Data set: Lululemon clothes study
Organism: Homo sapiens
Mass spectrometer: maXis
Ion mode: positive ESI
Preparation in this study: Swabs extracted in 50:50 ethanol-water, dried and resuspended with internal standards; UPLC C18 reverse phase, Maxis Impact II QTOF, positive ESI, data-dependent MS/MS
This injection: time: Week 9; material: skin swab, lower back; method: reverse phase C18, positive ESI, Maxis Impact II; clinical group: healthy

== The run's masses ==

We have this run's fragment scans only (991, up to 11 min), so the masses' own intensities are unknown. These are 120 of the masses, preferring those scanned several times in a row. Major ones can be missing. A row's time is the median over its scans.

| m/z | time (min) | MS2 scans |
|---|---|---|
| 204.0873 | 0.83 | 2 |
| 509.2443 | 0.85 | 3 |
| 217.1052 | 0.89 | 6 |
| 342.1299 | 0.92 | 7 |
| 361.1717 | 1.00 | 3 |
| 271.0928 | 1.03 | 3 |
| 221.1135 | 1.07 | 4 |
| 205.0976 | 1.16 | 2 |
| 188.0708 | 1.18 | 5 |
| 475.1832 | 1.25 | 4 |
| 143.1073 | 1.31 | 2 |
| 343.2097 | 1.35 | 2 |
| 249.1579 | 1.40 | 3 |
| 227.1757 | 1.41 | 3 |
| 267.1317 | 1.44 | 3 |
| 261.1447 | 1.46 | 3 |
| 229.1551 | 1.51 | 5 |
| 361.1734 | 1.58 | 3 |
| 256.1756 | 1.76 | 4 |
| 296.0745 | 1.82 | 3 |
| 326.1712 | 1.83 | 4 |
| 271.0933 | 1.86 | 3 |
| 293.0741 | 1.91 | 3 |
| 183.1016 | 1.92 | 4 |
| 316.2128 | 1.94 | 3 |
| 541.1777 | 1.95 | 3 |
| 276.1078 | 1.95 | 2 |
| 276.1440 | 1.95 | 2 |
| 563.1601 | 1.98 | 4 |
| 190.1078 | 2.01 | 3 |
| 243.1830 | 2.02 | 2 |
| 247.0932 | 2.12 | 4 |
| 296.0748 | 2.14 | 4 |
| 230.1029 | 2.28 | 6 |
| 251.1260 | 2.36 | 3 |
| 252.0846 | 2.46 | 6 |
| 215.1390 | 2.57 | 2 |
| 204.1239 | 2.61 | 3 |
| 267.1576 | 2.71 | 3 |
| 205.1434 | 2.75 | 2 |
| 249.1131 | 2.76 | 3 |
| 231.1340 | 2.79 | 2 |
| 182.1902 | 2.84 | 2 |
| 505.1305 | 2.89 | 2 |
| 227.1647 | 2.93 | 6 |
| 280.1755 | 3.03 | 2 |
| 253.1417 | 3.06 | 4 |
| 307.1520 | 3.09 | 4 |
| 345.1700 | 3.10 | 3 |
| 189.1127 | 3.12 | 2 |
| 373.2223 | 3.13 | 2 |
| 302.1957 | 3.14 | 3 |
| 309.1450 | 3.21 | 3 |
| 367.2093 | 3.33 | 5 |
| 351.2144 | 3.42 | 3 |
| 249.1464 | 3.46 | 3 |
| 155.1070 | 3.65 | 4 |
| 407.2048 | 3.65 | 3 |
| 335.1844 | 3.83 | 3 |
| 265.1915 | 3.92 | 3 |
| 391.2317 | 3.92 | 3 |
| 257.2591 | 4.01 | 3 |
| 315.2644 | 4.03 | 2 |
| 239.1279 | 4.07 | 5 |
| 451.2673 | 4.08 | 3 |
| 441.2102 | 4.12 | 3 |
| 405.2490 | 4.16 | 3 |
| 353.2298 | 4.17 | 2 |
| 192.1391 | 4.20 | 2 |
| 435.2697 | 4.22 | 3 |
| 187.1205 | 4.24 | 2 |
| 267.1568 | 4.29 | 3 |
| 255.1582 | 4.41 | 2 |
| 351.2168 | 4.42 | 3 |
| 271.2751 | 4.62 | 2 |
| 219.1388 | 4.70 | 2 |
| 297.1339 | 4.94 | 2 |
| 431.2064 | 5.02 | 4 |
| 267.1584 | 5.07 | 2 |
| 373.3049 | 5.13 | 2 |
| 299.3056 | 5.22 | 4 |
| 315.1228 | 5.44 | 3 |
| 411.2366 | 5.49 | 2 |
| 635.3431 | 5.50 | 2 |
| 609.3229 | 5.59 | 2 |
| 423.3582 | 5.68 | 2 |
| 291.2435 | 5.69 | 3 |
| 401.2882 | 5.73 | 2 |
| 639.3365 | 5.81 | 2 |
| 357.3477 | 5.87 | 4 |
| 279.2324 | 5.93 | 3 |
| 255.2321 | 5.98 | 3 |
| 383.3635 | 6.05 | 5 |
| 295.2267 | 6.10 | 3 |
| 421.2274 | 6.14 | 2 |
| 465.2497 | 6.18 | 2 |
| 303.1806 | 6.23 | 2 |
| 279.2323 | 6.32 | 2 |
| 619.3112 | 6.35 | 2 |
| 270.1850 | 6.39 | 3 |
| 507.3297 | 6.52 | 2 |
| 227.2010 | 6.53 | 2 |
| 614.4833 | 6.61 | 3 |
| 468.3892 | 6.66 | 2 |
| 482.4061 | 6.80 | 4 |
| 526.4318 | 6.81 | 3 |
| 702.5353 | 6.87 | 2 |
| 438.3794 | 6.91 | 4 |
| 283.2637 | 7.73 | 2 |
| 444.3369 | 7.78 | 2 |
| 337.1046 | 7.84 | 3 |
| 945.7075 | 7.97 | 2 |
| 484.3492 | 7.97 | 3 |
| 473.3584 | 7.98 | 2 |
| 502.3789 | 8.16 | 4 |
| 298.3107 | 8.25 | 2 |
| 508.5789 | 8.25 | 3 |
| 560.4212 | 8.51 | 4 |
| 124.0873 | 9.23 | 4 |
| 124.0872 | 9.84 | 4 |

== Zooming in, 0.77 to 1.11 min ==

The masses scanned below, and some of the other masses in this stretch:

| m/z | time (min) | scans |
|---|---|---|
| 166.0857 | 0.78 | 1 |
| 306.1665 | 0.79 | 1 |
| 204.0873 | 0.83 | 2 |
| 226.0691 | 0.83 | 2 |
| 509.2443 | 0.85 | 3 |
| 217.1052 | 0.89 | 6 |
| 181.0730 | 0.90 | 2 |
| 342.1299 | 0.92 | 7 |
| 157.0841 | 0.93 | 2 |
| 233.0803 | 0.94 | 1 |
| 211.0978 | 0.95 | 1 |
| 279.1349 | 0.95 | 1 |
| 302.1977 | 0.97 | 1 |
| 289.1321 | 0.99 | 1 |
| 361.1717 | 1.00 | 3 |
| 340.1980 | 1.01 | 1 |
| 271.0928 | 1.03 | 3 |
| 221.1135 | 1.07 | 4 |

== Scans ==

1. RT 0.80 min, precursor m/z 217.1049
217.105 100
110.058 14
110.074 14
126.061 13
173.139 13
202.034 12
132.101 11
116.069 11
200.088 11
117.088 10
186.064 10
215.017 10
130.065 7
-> Tentative composition C10H17O5+. This scan alone may not settle the call.

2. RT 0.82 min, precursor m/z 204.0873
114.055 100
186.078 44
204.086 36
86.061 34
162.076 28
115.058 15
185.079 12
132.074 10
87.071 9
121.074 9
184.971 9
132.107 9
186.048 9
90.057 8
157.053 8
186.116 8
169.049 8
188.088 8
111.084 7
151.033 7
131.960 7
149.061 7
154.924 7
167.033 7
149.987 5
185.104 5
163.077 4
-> Mass differences fit H2O to 186.078, C2H2O to 162.076. Likely formula C8H13NO5 ([M+H]+, ion C8H14NO5+). Confidence 0.74.

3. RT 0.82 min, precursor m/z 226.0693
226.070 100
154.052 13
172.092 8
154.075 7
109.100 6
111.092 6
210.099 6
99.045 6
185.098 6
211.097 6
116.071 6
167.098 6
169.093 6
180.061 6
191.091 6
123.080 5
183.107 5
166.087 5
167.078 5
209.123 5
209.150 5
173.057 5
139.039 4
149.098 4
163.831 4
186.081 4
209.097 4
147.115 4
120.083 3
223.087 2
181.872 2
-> Comes out with scan 2, and together they fit one molecule, C8H13NO5, as [M+H]+ there and [M+Na]+ here. The ion is then C8H13NNaO5+.

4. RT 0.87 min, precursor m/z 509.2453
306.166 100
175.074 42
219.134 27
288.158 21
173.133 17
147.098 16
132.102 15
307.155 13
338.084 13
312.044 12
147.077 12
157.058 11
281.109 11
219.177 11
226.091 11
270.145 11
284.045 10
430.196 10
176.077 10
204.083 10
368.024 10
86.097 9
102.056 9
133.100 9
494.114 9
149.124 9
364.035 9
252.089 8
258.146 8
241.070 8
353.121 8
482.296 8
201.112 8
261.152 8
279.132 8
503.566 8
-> Mass differences fit C8H13NO5 to 306.166. By mass alone: 102.056 C4H8NO2+, 86.097 C5H12N+.

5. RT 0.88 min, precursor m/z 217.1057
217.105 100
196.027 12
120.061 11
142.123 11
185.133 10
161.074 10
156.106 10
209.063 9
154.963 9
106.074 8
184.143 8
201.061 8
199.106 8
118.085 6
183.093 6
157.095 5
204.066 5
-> Tentative composition C10H17O5+. This scan alone may not settle the call.

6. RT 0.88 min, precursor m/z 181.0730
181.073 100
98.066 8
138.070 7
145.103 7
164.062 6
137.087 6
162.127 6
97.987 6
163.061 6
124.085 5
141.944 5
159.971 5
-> Tentative composition C7H9N4O2+.

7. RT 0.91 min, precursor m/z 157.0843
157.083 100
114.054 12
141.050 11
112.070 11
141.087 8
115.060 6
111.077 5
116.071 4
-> Tentative composition C6H14NaO3+. This scan alone may not settle the call.

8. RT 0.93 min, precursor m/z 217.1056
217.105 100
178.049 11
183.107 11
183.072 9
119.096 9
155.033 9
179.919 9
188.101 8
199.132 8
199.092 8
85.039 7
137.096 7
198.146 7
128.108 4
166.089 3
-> Tentative composition C10H17O5+. This scan alone may not settle the call.

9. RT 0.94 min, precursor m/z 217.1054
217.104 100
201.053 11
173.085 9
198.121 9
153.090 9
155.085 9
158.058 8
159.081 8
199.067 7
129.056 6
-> Mass differences fit CH2O2 + H2O to 153.090. Tentative composition C10H17O5+. This scan alone may not settle the call.

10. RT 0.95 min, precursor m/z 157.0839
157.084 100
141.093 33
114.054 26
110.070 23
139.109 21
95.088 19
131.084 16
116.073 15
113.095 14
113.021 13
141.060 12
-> Mass differences fit CO2 to 113.095. Tentative composition C6H14NaO3+. This scan alone may not settle the call.

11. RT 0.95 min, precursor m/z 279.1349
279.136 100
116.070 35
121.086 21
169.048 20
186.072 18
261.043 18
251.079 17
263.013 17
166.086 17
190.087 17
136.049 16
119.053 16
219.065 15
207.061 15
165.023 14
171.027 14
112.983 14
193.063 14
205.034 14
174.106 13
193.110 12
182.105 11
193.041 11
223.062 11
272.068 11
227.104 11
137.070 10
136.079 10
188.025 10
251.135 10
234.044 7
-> Tentative composition C14H19N2O4+. This scan alone may not settle the call.

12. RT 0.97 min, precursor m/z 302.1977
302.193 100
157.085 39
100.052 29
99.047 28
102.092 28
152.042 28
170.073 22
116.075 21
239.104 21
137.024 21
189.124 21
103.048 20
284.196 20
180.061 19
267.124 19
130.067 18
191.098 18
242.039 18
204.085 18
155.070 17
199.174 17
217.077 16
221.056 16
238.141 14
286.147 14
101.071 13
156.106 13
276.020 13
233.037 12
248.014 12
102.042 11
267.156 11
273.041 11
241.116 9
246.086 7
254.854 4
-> By mass alone: 101.071 C4H9N2O+.

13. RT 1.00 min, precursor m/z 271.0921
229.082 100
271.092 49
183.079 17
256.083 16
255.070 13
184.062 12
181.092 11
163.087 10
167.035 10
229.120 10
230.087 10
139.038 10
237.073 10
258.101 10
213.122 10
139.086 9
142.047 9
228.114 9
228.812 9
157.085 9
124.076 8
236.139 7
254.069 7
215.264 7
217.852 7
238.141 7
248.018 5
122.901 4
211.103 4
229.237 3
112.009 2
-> Mass differences fit C2H2O to 229.082. Ranked ion formulas (unconfirmed): C11H15N2O6+, score 0.58. If right, neutral C11H14N2O6, [M+H]+.

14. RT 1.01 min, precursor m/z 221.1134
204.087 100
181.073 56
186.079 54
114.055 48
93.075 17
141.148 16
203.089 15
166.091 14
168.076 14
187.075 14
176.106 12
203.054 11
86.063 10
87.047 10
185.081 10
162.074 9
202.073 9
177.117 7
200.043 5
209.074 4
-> Mass differences fit NH3 to 204.087. Tentative composition C8H17N2O5+. Another ion of the same compound would help confirm this.

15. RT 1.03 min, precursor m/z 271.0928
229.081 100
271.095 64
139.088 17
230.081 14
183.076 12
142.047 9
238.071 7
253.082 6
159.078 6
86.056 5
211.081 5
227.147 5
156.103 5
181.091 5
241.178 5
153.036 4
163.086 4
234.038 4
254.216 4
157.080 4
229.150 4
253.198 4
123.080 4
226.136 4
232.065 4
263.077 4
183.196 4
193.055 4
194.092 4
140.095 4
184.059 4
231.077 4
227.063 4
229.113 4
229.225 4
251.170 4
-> Mass differences fit C2H2O to 229.081. Ranked ion formulas (unconfirmed): C11H15N2O6+, score 0.67. If right, neutral C11H14N2O6, [M+H]+. Assuming C11H15N2O6+: assigned ions: 253.082 C11H13N2O5+, 229.081 C9H13N2O5+, 183.076 C8H11N2O3+, 159.078 C6H11N2O3+, 156.103 C8H14NO2+, 139.088 C7H11N2O+.

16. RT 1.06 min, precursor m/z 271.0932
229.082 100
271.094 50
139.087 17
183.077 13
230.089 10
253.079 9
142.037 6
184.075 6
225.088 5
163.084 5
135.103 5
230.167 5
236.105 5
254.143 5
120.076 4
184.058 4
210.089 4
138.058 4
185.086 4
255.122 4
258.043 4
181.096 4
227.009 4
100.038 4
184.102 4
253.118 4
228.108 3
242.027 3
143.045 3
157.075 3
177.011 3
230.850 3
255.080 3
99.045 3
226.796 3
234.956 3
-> Mass differences fit C2H2O to 229.082. Ranked ion formulas (unconfirmed): C11H15N2O6+, score 0.65. If right, neutral C11H14N2O6, [M+H]+. Assuming C11H15N2O6+: peaks explained: 229.082 C9H13N2O5+, 183.077 C8H11N2O3+, 139.087 C7H11N2O+.

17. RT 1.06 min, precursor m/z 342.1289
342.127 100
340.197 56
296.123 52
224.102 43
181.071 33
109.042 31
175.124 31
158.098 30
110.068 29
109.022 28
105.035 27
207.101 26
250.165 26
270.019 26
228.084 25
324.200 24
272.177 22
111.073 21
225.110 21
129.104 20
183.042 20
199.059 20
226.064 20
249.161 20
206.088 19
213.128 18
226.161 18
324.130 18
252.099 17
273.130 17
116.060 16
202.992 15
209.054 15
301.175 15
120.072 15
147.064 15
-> Mass differences fit CH2O2 to 296.123.

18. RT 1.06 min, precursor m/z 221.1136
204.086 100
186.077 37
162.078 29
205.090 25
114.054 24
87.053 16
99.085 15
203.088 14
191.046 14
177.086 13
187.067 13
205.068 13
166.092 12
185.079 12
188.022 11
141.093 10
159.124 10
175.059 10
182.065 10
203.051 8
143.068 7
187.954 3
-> Mass differences fit NH3 to 204.086, H2O + NH3 to 186.077. Ranked ion formulas (unconfirmed): C8H17N2O5+, score 0.49.

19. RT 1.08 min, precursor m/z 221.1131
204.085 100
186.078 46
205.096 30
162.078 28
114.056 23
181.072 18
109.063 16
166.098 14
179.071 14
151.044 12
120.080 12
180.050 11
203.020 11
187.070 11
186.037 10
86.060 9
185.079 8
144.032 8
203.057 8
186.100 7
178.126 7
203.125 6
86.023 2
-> Mass differences fit NH3 to 204.085. By mass alone: 114.056 C5H8NO2+, 86.060 C4H8NO+.

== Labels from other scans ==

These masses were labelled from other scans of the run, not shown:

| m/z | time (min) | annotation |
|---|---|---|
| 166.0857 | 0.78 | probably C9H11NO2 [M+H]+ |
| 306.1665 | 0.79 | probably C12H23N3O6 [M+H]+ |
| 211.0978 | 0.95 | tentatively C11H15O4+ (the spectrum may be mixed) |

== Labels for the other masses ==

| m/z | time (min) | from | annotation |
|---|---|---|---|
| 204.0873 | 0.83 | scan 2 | probably C8H13NO5 [M+H]+ |
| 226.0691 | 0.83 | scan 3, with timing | probably [M+Na]+ of the molecule that gives 204.0873 (C8H13NO5) |
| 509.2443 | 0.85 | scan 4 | unlabelled |
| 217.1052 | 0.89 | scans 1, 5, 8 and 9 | tentatively C10H17O5+ |
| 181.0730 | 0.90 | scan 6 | tentatively C7H9N4O2+ |
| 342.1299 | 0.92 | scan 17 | unlabelled |
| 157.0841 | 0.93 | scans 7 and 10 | tentatively C6H14NaO3+ |
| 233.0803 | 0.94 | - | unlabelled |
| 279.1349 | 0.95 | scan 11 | tentatively C14H19N2O4+ |
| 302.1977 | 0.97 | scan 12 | unlabelled |
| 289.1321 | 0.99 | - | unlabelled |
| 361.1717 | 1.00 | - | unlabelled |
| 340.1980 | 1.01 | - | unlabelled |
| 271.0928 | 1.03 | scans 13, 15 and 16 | unlabelled |
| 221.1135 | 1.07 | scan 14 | tentatively C8H17N2O5+ |

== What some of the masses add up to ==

- At 0.83 min, 2 masses probably come from one molecule, C8H13NO5: 204.0873 [M+H]+ and 226.0691 [M+Na]+.